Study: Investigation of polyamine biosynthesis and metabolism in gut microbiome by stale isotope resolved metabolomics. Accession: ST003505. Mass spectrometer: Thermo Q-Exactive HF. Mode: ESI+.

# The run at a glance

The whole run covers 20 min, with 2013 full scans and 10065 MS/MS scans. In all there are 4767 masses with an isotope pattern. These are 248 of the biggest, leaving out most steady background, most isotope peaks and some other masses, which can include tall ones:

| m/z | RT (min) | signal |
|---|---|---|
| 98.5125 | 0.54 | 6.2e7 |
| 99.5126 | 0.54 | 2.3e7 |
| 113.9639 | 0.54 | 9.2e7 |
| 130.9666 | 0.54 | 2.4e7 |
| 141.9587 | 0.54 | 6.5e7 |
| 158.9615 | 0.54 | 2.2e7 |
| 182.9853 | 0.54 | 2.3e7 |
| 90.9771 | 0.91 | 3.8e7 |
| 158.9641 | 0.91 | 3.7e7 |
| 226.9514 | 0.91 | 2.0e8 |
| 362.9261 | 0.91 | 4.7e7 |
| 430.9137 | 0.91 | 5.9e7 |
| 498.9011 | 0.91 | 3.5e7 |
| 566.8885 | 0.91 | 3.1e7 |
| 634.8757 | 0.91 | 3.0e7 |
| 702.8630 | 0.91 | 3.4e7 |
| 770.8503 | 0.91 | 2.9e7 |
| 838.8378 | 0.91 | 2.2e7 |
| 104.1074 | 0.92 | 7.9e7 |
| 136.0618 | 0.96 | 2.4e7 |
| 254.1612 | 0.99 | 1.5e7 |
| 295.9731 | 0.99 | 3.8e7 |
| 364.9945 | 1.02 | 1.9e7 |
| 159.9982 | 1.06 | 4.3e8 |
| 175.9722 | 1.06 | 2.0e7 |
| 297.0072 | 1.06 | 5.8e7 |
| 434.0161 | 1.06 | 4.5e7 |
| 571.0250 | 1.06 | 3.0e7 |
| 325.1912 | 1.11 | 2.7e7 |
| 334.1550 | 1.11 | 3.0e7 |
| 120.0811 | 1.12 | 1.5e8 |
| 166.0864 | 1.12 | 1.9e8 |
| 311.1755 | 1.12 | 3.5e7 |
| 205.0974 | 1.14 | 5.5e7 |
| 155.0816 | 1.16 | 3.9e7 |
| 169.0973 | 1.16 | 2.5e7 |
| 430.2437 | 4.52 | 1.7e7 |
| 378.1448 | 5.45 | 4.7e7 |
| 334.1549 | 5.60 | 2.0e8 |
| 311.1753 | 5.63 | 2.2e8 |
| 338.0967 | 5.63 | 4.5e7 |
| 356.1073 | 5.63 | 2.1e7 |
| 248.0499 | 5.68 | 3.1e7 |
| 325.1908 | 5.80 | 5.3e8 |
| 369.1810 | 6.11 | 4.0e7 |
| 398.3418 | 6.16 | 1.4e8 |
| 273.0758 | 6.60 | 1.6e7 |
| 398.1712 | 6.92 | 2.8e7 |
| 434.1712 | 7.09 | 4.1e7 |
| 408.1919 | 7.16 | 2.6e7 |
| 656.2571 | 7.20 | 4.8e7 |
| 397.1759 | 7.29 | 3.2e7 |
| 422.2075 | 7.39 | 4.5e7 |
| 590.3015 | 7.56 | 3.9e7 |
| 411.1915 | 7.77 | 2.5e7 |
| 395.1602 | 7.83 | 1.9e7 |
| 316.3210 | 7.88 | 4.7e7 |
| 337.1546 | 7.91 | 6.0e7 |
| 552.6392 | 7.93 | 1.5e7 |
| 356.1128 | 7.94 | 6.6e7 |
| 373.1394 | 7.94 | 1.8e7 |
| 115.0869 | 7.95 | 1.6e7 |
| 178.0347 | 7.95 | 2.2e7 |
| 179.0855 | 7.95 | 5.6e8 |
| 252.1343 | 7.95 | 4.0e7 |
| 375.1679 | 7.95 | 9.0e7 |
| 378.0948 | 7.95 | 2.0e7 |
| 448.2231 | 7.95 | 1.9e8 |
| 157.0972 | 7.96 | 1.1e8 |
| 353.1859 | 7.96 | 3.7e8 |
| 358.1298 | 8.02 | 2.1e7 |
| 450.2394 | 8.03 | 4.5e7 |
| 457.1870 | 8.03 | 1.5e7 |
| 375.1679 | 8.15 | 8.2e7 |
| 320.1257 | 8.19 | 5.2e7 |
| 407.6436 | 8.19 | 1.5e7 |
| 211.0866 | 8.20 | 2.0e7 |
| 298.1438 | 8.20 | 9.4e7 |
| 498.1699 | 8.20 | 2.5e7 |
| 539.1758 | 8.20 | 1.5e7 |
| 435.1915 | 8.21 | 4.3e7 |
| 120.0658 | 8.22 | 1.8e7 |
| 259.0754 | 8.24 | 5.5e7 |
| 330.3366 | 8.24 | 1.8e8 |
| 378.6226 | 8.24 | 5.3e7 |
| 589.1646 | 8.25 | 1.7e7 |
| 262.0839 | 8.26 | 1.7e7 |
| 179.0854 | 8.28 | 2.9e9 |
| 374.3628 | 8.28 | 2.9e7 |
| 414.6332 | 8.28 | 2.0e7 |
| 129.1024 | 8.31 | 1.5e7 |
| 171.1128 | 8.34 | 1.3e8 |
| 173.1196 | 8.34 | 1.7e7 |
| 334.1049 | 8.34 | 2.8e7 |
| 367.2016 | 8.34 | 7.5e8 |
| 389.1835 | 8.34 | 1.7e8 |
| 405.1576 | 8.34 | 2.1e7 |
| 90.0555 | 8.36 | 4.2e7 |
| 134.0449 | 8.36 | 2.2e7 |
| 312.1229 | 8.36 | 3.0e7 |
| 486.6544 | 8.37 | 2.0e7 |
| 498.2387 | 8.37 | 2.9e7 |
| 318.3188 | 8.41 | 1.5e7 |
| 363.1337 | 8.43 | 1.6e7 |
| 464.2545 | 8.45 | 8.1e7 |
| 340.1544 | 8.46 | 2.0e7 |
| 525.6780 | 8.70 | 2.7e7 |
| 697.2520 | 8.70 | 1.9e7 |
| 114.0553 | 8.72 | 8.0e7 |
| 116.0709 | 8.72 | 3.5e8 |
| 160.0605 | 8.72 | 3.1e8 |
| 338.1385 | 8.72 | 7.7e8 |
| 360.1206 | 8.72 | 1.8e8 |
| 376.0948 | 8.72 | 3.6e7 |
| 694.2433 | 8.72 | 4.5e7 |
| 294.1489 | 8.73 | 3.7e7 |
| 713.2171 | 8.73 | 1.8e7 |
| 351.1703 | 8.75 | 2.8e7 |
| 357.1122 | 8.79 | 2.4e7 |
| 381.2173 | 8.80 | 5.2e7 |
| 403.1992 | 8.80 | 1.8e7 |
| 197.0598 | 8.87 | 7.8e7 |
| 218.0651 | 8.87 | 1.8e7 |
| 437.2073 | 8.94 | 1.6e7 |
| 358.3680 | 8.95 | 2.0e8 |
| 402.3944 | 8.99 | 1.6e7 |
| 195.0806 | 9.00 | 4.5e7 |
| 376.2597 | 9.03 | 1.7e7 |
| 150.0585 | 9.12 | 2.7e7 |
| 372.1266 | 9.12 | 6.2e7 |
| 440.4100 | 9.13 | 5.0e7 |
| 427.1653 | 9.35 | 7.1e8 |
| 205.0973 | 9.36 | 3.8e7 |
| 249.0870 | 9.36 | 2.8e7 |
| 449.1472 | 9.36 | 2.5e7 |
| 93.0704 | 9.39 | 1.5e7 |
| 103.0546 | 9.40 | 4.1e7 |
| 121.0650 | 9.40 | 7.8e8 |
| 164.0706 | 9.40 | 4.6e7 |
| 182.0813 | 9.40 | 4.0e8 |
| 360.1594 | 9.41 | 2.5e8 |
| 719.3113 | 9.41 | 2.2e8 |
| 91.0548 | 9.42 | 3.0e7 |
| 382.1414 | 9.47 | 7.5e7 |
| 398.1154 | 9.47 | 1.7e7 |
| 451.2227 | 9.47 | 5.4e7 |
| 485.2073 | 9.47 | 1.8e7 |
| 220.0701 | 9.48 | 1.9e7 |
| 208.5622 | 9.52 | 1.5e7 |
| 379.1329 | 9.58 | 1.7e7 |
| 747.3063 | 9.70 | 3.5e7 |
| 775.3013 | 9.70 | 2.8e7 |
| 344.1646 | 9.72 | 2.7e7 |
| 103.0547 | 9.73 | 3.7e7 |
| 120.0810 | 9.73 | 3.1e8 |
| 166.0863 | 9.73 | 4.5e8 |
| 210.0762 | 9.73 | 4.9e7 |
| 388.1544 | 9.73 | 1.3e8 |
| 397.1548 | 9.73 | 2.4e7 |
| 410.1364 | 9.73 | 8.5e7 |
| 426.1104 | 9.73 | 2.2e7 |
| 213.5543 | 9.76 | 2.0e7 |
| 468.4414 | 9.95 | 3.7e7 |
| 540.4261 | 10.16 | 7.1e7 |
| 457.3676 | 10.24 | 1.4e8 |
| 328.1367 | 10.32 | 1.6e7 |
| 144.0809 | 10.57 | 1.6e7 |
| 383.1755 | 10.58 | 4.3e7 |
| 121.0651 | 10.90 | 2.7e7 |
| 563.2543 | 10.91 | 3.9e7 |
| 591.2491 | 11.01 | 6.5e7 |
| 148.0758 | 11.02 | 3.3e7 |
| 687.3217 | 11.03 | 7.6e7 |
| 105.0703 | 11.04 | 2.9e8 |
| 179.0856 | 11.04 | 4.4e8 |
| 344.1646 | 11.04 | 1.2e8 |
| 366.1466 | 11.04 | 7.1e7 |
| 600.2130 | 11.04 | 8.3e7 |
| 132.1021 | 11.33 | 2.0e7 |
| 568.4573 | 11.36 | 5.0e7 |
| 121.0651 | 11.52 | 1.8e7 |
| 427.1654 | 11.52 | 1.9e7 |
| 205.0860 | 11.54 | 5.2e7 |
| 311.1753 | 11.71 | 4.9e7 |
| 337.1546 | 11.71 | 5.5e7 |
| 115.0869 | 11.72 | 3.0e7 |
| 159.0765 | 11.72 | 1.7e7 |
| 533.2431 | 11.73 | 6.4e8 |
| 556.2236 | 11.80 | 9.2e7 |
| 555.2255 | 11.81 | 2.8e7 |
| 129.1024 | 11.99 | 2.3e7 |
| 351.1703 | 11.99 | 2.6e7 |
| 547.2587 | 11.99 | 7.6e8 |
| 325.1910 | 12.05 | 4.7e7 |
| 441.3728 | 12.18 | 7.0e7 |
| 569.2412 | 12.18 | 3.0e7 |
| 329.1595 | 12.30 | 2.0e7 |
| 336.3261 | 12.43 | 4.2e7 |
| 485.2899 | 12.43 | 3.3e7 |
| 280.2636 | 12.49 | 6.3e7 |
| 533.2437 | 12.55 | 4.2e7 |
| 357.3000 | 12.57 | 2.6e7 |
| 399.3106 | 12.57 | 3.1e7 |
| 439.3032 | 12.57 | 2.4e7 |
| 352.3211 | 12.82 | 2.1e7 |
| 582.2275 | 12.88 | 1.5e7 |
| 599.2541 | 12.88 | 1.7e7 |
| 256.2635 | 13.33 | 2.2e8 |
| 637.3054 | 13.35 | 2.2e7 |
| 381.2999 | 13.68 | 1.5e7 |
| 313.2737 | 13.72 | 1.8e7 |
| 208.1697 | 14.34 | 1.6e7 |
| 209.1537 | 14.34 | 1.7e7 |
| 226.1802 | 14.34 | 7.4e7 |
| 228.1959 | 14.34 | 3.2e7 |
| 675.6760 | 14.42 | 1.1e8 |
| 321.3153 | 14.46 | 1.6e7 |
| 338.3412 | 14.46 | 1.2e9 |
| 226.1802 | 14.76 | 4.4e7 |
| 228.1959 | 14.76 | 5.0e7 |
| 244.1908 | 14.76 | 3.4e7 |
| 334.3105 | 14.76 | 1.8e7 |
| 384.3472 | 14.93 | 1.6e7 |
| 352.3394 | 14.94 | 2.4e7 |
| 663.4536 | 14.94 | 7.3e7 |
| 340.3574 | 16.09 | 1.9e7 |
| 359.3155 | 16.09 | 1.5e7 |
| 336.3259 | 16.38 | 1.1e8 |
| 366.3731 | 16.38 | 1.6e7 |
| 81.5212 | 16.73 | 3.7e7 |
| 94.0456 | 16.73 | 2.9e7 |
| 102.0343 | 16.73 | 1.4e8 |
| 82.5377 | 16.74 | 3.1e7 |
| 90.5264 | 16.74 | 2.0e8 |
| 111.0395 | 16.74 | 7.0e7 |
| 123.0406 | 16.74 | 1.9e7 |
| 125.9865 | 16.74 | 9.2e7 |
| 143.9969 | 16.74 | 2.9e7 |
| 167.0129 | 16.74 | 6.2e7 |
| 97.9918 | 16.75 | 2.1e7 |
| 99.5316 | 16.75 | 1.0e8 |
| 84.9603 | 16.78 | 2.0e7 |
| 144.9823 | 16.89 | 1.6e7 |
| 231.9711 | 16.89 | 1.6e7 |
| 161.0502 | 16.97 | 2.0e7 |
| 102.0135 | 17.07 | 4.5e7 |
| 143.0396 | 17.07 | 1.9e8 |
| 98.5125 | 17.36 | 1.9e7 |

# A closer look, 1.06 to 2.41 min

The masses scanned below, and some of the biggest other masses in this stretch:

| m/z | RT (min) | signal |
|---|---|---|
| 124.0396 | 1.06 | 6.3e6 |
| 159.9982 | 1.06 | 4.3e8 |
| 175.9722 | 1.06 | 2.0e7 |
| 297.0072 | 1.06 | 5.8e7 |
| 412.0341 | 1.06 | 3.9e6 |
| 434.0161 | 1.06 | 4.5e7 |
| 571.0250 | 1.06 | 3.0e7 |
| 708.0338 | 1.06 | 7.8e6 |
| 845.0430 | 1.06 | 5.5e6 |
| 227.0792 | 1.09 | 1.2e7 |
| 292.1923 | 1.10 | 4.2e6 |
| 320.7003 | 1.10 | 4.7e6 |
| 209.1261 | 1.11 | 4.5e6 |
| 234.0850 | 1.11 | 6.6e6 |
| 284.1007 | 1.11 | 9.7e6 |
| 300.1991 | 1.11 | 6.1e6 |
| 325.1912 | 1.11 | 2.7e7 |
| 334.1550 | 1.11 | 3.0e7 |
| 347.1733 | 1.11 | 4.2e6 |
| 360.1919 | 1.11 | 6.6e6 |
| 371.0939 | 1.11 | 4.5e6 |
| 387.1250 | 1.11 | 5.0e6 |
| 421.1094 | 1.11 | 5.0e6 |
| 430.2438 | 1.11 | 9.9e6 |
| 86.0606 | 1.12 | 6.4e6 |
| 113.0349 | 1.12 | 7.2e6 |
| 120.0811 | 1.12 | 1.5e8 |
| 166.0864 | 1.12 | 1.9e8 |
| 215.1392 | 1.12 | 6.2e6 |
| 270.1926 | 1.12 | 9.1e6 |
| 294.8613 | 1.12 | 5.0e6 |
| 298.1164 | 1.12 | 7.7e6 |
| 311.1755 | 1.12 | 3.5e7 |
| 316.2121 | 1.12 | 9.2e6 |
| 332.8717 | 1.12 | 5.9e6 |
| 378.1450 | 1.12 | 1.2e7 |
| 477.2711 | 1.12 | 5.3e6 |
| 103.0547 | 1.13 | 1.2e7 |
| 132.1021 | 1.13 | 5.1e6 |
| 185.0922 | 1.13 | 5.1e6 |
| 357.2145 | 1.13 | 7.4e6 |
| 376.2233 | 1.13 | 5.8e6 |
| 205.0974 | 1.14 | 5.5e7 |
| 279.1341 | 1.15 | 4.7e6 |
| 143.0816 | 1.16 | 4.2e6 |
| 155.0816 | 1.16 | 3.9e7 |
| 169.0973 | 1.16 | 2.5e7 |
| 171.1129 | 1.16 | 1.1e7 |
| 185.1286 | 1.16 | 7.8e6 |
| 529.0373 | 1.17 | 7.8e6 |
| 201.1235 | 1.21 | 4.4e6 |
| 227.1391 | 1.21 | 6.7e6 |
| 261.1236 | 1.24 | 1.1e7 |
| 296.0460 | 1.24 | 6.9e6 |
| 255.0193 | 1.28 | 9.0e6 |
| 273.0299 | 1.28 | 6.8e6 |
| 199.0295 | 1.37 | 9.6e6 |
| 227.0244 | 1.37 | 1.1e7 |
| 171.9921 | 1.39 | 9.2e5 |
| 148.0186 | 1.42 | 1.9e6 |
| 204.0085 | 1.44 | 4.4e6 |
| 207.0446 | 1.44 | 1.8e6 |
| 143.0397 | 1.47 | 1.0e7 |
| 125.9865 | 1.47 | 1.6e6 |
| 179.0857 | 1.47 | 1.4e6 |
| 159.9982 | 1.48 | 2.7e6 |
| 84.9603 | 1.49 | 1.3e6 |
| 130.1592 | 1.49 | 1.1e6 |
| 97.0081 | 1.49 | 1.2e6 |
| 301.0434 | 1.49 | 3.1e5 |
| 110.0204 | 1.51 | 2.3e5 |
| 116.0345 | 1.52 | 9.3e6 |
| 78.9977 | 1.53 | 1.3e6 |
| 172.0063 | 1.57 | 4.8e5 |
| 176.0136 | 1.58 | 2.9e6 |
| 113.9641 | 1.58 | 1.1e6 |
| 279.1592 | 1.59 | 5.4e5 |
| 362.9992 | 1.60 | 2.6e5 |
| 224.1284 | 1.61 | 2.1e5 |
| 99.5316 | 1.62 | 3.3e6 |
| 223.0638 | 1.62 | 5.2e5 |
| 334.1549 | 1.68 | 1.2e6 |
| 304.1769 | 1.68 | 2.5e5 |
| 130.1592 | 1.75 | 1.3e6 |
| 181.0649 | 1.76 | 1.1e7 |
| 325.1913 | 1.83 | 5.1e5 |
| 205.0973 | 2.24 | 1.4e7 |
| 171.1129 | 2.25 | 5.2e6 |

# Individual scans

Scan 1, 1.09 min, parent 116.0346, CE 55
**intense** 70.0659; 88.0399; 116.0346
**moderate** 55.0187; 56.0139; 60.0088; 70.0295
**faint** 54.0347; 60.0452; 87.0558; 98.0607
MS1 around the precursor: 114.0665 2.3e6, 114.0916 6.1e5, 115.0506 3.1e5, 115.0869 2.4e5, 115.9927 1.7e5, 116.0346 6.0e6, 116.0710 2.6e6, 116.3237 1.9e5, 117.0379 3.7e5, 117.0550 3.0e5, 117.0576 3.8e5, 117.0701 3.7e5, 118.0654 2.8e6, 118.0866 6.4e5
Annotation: Likely formula C4H5NO3 ([M+H]+, ion C4H6NO3+).
Peak formulas, by exact mass: 116.0346 = precursor | 88.0399 = C3H6NO2+ (CO lost) | 70.0295 = C3H4NO+ (CH2O2 lost) | 60.0088 = CH2NO2+ (C3H4O lost) | 56.0139 = C2H2NO+ (C2H4O2 lost) | 55.0187 = C3H3O+ (CH3NO2 lost)
Candidates for C4H5NO3 [M+H]+, with the chance of each: N-Hydroxysuccinimide, O=C1CCC(=O)N1O (26%) | something else (74%)

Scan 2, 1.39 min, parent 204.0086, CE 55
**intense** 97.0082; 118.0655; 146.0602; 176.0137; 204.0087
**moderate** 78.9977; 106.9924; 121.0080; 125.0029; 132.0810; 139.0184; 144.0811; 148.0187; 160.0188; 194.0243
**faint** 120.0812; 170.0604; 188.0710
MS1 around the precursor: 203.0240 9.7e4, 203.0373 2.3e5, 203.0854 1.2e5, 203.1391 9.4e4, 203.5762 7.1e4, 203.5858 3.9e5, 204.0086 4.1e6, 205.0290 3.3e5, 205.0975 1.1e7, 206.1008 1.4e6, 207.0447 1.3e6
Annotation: Losses from the precursor: CO to 176.0137, CO2 to 160.0188. No formula scored well. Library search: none.

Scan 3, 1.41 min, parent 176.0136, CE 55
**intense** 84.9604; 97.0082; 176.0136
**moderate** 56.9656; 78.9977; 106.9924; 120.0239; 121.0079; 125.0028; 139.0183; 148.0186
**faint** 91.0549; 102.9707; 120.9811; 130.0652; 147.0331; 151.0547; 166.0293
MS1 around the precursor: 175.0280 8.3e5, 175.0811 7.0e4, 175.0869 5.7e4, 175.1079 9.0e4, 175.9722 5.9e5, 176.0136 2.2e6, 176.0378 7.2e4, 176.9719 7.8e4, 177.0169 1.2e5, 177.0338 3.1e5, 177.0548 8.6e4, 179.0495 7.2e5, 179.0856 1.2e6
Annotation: Losses from the precursor: CO to 148.0186. No formula scored well. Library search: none.

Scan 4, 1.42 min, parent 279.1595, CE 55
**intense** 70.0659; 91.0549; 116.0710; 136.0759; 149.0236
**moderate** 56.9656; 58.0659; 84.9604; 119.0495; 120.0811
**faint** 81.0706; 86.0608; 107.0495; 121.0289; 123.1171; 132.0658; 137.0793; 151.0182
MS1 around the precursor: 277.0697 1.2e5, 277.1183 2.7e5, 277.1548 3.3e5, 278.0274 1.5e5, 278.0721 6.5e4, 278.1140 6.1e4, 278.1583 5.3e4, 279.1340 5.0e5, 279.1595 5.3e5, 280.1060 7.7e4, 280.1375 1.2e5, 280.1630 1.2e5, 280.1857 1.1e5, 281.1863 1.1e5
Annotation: Small ions: 149.0236 C8H5O3+, 123.1171 C9H15+, 120.0811 C8H10N+, 116.0710 C5H10NO2+, 107.0495 C7H7O+, 91.0549 C7H7+, 86.0608 C4H8NO+, 81.0706 C6H9+, 70.0659 C4H8N+. Often a marker: 149.0236 (phthalate), 120.0811 (phenylalanine immonium), 91.0549 (benzyl or tropylium); isomers are possible. No formula scored well. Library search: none.

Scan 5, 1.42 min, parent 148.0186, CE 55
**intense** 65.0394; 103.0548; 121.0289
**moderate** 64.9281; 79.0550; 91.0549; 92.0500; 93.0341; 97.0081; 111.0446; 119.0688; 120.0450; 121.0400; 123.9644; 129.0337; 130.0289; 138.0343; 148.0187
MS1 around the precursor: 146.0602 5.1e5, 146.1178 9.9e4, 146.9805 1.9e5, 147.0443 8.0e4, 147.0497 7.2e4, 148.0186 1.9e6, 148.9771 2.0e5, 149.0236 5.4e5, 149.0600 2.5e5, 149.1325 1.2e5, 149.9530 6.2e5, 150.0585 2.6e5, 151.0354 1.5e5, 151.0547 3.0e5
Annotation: No formula scored well. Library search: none.

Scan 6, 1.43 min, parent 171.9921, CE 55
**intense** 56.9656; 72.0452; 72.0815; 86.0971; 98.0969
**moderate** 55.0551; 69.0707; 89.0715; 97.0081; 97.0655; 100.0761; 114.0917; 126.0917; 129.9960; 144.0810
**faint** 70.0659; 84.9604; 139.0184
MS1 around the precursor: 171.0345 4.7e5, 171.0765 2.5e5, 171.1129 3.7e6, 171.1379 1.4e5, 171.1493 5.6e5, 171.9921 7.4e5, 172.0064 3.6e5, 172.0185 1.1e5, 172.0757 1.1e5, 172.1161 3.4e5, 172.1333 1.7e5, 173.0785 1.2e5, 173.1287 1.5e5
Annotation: No formula scored well. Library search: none. The spectrum may be mixed.

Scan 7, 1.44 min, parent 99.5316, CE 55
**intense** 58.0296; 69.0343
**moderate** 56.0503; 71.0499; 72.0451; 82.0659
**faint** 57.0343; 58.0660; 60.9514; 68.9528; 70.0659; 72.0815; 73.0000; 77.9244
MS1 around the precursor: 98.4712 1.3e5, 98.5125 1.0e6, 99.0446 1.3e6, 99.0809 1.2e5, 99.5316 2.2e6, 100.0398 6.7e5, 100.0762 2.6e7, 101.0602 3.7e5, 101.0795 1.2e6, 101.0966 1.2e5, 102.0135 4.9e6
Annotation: No formula scored well. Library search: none. The spectrum may be mixed.

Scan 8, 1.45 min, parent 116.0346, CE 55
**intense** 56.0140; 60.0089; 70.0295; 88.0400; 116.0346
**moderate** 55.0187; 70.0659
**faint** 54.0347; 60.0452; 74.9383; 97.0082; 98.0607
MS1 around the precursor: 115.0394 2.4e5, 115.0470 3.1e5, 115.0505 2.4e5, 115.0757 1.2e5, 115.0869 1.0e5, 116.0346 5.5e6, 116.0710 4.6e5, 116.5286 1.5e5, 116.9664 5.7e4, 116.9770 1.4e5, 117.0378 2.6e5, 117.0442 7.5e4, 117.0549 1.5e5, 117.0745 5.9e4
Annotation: Likely formula C4H5NO3 ([M+H]+, ion C4H6NO3+).
Peak formulas, by exact mass: 116.0346 = precursor | 88.0400 = C3H6NO2+ (CO lost) | 70.0295 = C3H4NO+ (CH2O2 lost) | 60.0089 = CH2NO2+ (C3H4O lost) | 56.0140 = C2H2NO+ (C2H4O2 lost) | 55.0187 = C3H3O+ (CH3NO2 lost) | 54.0347 = C3H4N+ (CH2O3 lost)
Candidates for C4H5NO3 [M+H]+, with the chance of each: N-Hydroxysuccinimide, O=C1CCC(=O)N1O (27%) | something else (73%)

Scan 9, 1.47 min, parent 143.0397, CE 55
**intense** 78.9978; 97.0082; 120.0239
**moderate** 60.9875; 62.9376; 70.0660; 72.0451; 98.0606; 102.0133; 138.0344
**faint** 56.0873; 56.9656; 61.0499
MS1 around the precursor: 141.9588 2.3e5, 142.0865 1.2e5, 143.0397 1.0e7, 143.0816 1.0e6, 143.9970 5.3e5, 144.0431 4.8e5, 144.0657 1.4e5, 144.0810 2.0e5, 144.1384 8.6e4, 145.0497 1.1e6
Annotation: Small ions: 98.0606 C5H8NO+, 72.0451 C3H6NO+. No formula scored well. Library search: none.

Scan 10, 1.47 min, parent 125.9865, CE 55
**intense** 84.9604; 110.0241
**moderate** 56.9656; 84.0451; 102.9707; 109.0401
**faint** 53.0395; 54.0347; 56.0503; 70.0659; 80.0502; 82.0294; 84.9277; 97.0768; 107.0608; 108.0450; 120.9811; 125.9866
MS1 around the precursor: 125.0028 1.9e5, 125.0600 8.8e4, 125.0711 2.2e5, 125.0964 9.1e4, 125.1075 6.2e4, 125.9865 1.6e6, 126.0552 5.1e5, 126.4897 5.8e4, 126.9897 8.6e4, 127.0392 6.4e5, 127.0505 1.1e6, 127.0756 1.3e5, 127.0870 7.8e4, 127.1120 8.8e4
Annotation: No formula scored well. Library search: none.

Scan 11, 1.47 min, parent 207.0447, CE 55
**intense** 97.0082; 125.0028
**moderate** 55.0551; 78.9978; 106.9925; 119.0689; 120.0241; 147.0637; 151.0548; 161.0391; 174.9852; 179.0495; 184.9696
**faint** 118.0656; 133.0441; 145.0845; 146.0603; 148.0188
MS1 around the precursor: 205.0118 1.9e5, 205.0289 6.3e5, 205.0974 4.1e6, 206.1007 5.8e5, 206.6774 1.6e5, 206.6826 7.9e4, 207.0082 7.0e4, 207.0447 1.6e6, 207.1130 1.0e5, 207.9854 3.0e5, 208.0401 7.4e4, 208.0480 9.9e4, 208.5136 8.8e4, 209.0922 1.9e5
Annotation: Losses from the precursor: CO to 179.0495, CH2O2 to 161.0391. Small ions: 146.0603 C9H8NO+, 118.0656 C8H8N+. No formula scored well. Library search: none.

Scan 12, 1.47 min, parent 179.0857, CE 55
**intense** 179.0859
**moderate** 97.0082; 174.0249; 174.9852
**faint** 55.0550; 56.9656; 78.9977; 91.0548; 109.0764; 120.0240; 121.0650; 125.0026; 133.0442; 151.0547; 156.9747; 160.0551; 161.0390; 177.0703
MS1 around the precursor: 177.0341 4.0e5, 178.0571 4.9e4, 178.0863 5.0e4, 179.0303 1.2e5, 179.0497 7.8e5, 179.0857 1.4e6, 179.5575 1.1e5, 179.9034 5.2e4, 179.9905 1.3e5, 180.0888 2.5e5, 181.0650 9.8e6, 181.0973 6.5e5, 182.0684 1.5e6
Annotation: Composition C14H11+; not identified further. May be an in-source fragment.

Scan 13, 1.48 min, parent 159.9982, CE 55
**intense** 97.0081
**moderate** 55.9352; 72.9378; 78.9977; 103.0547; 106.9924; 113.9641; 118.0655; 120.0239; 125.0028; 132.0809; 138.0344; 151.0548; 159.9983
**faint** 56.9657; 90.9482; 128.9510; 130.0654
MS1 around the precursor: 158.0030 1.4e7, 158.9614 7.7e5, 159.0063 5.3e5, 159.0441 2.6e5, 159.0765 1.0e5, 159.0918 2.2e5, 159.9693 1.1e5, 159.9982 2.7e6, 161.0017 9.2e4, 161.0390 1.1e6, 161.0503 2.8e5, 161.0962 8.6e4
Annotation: No formula scored well. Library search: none.

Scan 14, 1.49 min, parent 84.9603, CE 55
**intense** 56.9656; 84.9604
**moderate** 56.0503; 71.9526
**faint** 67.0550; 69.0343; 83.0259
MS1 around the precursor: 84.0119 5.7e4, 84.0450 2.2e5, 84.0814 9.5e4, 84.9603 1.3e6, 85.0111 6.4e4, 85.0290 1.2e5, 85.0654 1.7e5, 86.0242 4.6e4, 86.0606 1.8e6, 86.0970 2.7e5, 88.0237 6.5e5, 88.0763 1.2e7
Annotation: Losses from the precursor: CO to 56.9656. No formula scored well. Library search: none.

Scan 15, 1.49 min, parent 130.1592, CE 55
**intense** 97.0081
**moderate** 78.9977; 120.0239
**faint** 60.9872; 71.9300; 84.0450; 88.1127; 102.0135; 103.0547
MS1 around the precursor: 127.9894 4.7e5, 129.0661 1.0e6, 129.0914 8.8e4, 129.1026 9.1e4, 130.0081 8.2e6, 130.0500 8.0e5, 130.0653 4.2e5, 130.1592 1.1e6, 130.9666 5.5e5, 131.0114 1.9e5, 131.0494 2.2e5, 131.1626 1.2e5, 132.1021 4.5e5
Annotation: Tentative composition C8H20N+. Some main peaks are unassigned, so the spectrum may be mixed. The spectrum may be mixed.

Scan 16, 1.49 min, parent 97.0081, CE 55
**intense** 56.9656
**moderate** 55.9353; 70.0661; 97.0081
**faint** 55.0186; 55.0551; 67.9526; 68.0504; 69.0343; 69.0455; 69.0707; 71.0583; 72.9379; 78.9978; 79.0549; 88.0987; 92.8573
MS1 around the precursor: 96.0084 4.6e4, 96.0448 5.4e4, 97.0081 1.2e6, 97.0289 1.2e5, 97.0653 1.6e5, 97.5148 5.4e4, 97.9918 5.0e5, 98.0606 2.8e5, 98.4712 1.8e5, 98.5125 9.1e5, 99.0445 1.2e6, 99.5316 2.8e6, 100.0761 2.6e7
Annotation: Reads as inorganic or metal-containing ion.

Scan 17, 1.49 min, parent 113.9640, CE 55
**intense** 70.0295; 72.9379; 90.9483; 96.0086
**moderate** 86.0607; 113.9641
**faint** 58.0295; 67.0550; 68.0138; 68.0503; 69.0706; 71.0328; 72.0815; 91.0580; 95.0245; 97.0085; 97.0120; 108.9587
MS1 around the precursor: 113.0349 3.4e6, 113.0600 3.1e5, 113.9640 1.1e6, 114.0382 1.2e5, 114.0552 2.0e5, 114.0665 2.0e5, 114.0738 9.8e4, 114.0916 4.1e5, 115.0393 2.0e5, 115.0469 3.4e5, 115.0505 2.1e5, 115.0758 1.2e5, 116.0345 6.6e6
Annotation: Likely iron adduct ion: FeC2H4NO+. A better scan would help confirm this.

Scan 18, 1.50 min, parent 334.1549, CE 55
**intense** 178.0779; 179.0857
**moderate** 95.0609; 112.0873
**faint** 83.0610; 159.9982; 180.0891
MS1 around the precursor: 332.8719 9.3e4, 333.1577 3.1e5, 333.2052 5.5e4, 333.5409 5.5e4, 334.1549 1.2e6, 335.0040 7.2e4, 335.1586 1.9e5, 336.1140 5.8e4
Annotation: Likely formula C20H19N3O2 ([M+H]+, ion C20H20N3O2+). Likely class: Fluorenes.
Peak formulas, by exact mass: 179.0857 = C14H11+ | 178.0779 = C14H10+• | 112.0873 = C5H10N3+ | 95.0609 = C5H7N2+

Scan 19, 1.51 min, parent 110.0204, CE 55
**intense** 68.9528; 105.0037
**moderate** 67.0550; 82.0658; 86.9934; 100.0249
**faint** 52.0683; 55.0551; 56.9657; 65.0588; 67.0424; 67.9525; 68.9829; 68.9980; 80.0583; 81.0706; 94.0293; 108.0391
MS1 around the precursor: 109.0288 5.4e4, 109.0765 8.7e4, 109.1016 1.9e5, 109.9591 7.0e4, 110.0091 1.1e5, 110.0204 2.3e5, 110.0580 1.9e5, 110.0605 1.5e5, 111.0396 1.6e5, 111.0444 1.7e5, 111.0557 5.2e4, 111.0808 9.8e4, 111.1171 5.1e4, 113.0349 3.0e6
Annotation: No formula scored well. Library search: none. The spectrum may be mixed.

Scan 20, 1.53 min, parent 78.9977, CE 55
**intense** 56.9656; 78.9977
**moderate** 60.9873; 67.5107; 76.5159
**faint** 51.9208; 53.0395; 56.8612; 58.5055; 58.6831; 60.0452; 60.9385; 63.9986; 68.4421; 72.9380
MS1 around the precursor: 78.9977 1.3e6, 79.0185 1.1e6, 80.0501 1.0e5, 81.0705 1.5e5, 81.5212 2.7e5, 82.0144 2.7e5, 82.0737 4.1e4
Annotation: Reads as inorganic or metal-containing ion.

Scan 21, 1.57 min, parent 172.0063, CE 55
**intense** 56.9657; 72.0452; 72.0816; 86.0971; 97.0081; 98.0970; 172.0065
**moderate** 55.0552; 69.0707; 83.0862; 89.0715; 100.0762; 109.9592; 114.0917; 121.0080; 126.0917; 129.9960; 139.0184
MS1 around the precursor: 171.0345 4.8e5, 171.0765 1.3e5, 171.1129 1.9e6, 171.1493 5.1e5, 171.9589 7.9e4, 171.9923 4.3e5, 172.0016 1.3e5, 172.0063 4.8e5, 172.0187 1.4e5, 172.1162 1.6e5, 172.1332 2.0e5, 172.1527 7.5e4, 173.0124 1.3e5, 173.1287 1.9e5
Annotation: Losses from the precursor: C2H2O to 129.9960. No formula scored well. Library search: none. The spectrum may be mixed.

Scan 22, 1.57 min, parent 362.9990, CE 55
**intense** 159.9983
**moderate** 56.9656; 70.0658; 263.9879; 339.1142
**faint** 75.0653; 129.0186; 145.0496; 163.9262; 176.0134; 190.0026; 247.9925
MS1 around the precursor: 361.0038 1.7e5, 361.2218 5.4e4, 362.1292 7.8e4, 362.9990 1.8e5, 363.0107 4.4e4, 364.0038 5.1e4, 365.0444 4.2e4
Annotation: Small ions: 129.0186 C5H5O4+, 70.0658 C4H8N+. No formula scored well. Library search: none.

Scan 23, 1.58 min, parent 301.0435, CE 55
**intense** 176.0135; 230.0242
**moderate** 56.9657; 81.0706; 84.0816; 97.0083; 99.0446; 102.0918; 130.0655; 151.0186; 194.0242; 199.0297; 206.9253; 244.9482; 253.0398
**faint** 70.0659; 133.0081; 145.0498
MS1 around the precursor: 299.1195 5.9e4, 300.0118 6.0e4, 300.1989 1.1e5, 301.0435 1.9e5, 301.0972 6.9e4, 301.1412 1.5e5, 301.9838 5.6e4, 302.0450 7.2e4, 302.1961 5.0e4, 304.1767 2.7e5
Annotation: Small ions: 99.0446 C5H7O2+, 84.0816 C5H10N+, 81.0706 C6H9+, 70.0659 C4H8N+. Often a marker: 84.0816 (lysine or pipecolate immonium); isomers are possible. No formula scored well. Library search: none. The spectrum may be mixed.

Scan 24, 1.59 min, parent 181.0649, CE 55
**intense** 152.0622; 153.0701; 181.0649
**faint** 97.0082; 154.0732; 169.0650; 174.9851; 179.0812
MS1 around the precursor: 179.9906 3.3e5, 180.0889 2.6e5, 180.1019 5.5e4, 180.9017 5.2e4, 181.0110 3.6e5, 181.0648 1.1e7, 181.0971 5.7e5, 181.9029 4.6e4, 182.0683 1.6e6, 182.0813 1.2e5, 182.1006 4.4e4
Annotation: Composition C13H9O+; not identified further.
Peak formulas, by exact mass: 181.0649 = precursor | 153.0701 = C12H9+ (CO lost) | 152.0622 = C12H8+•

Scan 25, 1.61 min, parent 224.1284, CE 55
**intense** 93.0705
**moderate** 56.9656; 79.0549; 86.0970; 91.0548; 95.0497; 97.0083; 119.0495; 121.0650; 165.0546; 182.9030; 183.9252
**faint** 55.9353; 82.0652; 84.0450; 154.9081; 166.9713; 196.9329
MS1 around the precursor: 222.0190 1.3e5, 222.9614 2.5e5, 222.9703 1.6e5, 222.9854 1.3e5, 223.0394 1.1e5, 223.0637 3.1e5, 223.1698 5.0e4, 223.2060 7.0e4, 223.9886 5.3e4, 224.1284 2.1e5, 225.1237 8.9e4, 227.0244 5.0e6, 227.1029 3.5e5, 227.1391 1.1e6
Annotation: Composition C12H18NO3+; not identified further.
Peak formulas, by exact mass: 165.0546 = C9H9O3+ (C3H9N lost) | 121.0650 = C8H9O+ | 119.0495 = C8H7O+ | 95.0497 = C6H7O+ | 93.0705 = C7H9+ | 91.0548 = C7H7+ | 86.0970 = C5H12N+ | 84.0450 = C4H6NO+ | 82.0652 = C5H8N+ | 79.0549 = C6H7+

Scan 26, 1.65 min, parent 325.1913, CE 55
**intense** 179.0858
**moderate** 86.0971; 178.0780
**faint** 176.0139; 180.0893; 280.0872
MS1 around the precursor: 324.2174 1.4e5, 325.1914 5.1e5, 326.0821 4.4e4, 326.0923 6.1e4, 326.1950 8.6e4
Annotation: Composition C20H25N2O2+; not identified further. Likely class: Fluorenes.
Peak formulas, by exact mass: 179.0858 = C14H11+ | 178.0780 = C14H10+• | 86.0971 = C5H12N+

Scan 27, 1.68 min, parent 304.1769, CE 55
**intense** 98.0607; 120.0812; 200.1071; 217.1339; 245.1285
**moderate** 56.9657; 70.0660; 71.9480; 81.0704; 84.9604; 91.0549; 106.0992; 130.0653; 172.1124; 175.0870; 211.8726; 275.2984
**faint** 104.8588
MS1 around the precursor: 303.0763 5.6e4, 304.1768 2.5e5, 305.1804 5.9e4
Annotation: [M+H]+ of C15H21N5O2; probably N=C(N)NCCCC1NC(=O)C(Cc2ccccc2)NC1=O or a near isomer. Likely class: Carboxylic acids and derivatives.
Peak formulas, by exact mass: 217.1339 = C13H17N2O+ (C2H5N3O lost) | 200.1071 = C13H14NO+ | 175.0870 = C10H11N2O+ | 172.1124 = C12H14N+ | 130.0653 = C9H8N+ | 120.0812 = C8H10N+ | 98.0607 = C5H8NO+ | 91.0549 = C7H7+ | 81.0704 = C6H9+ | 70.0660 = C4H8N+

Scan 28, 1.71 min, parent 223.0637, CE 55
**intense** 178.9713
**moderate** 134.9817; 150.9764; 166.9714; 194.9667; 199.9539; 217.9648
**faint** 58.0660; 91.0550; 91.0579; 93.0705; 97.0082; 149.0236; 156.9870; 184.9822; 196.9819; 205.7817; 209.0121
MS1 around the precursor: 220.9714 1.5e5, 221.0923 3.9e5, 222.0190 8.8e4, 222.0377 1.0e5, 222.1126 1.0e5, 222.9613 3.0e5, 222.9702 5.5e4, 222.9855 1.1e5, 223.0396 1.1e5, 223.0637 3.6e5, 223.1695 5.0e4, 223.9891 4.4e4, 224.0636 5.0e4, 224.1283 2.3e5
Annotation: Small ions: 93.0705 C7H9+, 91.0550 C7H7+. No formula scored well. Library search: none. The spectrum may be mixed.

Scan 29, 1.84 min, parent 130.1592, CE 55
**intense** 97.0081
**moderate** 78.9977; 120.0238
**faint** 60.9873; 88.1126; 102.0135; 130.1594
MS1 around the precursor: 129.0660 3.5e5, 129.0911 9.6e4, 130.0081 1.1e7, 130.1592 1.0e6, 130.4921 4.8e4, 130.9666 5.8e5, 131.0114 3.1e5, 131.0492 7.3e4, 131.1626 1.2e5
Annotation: Tentative composition C8H20N+. Some main peaks are unassigned, so the spectrum may be mixed. The spectrum may be mixed.

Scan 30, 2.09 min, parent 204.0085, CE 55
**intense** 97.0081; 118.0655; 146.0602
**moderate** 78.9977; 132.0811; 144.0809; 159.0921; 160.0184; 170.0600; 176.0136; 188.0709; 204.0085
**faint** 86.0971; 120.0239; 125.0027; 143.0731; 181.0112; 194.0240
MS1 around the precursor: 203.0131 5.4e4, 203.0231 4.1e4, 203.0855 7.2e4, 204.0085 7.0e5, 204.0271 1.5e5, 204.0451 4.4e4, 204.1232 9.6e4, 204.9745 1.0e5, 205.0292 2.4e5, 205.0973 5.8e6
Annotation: Losses from the precursor: CO to 176.0136, CO2 to 160.0184. No formula scored well. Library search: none.

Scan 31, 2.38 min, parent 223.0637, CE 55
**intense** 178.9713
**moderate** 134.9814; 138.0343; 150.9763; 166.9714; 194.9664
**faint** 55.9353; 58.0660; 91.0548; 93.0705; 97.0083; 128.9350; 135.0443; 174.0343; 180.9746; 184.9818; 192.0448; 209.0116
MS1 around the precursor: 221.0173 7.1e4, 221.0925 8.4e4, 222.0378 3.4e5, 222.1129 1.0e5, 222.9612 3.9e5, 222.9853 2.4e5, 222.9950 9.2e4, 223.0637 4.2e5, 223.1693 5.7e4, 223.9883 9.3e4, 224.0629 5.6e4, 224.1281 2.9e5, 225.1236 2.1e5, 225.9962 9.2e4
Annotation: Small ions: 93.0705 C7H9+, 91.0548 C7H7+. No formula scored well. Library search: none. The spectrum may be mixed.

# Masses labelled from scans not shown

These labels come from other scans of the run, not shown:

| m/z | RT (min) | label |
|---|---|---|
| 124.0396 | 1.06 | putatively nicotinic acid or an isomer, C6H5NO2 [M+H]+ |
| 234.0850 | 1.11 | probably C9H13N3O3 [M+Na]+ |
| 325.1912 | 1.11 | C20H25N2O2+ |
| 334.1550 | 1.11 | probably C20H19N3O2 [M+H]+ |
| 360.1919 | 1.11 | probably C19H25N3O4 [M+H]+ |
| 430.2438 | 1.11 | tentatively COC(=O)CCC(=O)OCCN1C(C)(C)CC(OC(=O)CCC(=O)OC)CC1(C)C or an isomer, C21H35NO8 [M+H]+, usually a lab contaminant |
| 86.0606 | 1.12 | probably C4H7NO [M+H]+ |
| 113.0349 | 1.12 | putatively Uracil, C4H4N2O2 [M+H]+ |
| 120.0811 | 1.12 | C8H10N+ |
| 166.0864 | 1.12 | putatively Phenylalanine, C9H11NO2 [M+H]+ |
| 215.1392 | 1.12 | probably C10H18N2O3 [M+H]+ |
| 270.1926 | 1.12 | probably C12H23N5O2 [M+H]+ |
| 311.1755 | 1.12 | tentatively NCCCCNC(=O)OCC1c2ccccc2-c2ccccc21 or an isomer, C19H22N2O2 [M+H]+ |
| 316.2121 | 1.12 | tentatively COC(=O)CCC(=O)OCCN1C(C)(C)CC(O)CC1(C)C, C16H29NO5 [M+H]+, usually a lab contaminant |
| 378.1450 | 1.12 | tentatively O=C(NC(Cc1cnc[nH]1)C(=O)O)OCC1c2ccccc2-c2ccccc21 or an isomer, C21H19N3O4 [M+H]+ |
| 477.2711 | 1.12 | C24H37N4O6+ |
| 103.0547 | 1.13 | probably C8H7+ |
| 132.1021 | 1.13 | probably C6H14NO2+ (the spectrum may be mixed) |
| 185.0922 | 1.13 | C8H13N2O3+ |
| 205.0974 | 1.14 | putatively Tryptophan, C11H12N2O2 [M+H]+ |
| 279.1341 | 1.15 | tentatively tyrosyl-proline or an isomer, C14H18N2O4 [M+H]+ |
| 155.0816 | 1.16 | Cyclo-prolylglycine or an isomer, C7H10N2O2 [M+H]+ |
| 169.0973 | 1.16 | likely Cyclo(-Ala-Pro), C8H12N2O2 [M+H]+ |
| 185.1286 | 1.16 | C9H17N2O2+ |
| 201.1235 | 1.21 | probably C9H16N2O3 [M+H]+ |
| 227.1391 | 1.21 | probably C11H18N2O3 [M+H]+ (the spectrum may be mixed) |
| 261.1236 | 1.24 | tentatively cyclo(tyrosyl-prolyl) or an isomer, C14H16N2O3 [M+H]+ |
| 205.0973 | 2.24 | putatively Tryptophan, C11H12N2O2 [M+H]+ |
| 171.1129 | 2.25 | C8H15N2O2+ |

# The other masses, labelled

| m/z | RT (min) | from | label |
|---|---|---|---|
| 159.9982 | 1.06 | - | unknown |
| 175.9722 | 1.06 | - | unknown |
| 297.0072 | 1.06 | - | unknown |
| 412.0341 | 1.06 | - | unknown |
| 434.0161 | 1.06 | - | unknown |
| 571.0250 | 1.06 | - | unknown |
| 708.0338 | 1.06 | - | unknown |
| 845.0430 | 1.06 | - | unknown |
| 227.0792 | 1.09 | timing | probably [M+Na]+ of the molecule that gives 205.0974 (putatively Tryptophan) |
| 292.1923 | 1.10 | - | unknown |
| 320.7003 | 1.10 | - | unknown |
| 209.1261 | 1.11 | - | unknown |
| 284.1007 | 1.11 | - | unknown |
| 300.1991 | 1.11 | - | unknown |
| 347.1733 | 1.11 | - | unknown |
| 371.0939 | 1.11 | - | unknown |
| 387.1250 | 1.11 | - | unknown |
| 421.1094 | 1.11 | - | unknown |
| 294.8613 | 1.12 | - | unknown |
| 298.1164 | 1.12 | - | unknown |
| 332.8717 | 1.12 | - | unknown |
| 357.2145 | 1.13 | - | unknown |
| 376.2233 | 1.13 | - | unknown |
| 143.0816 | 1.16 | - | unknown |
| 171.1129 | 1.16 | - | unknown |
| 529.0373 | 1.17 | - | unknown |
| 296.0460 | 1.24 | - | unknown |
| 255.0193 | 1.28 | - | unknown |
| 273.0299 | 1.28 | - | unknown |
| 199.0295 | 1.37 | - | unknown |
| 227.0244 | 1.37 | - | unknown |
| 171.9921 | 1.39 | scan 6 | unknown |
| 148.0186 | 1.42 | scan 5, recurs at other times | unknown (perhaps background, or a peak's tail) |
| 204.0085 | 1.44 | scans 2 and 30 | unknown |
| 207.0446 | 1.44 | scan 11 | unknown |
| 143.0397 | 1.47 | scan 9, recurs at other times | unknown (perhaps background, or a peak's tail) |
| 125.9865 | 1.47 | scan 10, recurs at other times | unknown (perhaps background, or a peak's tail) |
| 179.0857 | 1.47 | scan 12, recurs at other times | probably C14H11+ (perhaps background, or a peak's tail) |
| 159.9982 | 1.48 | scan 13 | unknown |
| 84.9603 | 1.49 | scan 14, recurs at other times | unknown (perhaps background, or a peak's tail) |
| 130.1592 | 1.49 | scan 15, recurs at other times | tentatively C8H20N+ (the spectrum may be mixed) (perhaps background, or a peak's tail) |
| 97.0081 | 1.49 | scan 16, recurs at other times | probably an inorganic or metal-containing ion (perhaps background, or a peak's tail) |
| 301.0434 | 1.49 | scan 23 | unknown |
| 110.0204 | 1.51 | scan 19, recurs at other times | unknown (perhaps background, or a peak's tail) |
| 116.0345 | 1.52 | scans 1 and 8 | probably C4H5NO3 [M+H]+ |
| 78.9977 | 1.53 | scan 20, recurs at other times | probably an inorganic or metal-containing ion (perhaps background, or a peak's tail) |
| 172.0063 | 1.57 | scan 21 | unknown |
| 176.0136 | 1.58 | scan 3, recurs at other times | unknown (perhaps background, or a peak's tail) |
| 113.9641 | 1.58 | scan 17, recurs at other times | probably an iron adduct ion (perhaps background, or a peak's tail) |
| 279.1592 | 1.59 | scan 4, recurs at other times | unknown (perhaps background, or a peak's tail) |
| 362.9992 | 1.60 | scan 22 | unknown |
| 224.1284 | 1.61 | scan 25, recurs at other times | C12H18NO3+ (perhaps background, or a peak's tail) |
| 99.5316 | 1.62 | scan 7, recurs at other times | unknown (perhaps background, or a peak's tail) |
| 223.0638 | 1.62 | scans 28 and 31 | unknown |
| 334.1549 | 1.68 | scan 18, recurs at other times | probably C20H19N3O2 [M+H]+ (perhaps background, or a peak's tail) |
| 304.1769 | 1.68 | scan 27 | likely N=C(N)NCCCC1NC(=O)C(Cc2ccccc2)NC1=O or an isomer, C15H21N5O2 [M+H]+ |
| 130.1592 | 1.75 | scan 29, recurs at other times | tentatively C8H20N+ (the spectrum may be mixed) (perhaps background, or a peak's tail) |
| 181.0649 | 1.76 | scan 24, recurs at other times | C13H9O+ (perhaps background, or a peak's tail) |
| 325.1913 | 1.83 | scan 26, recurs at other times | C20H25N2O2+ (perhaps background, or a peak's tail) |

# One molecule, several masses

- At 1.14 min, 2 masses probably come from one molecule, putatively Tryptophan (C11H12N2O2): 205.0974 [M+H]+ and 227.0792 [M+Na]+.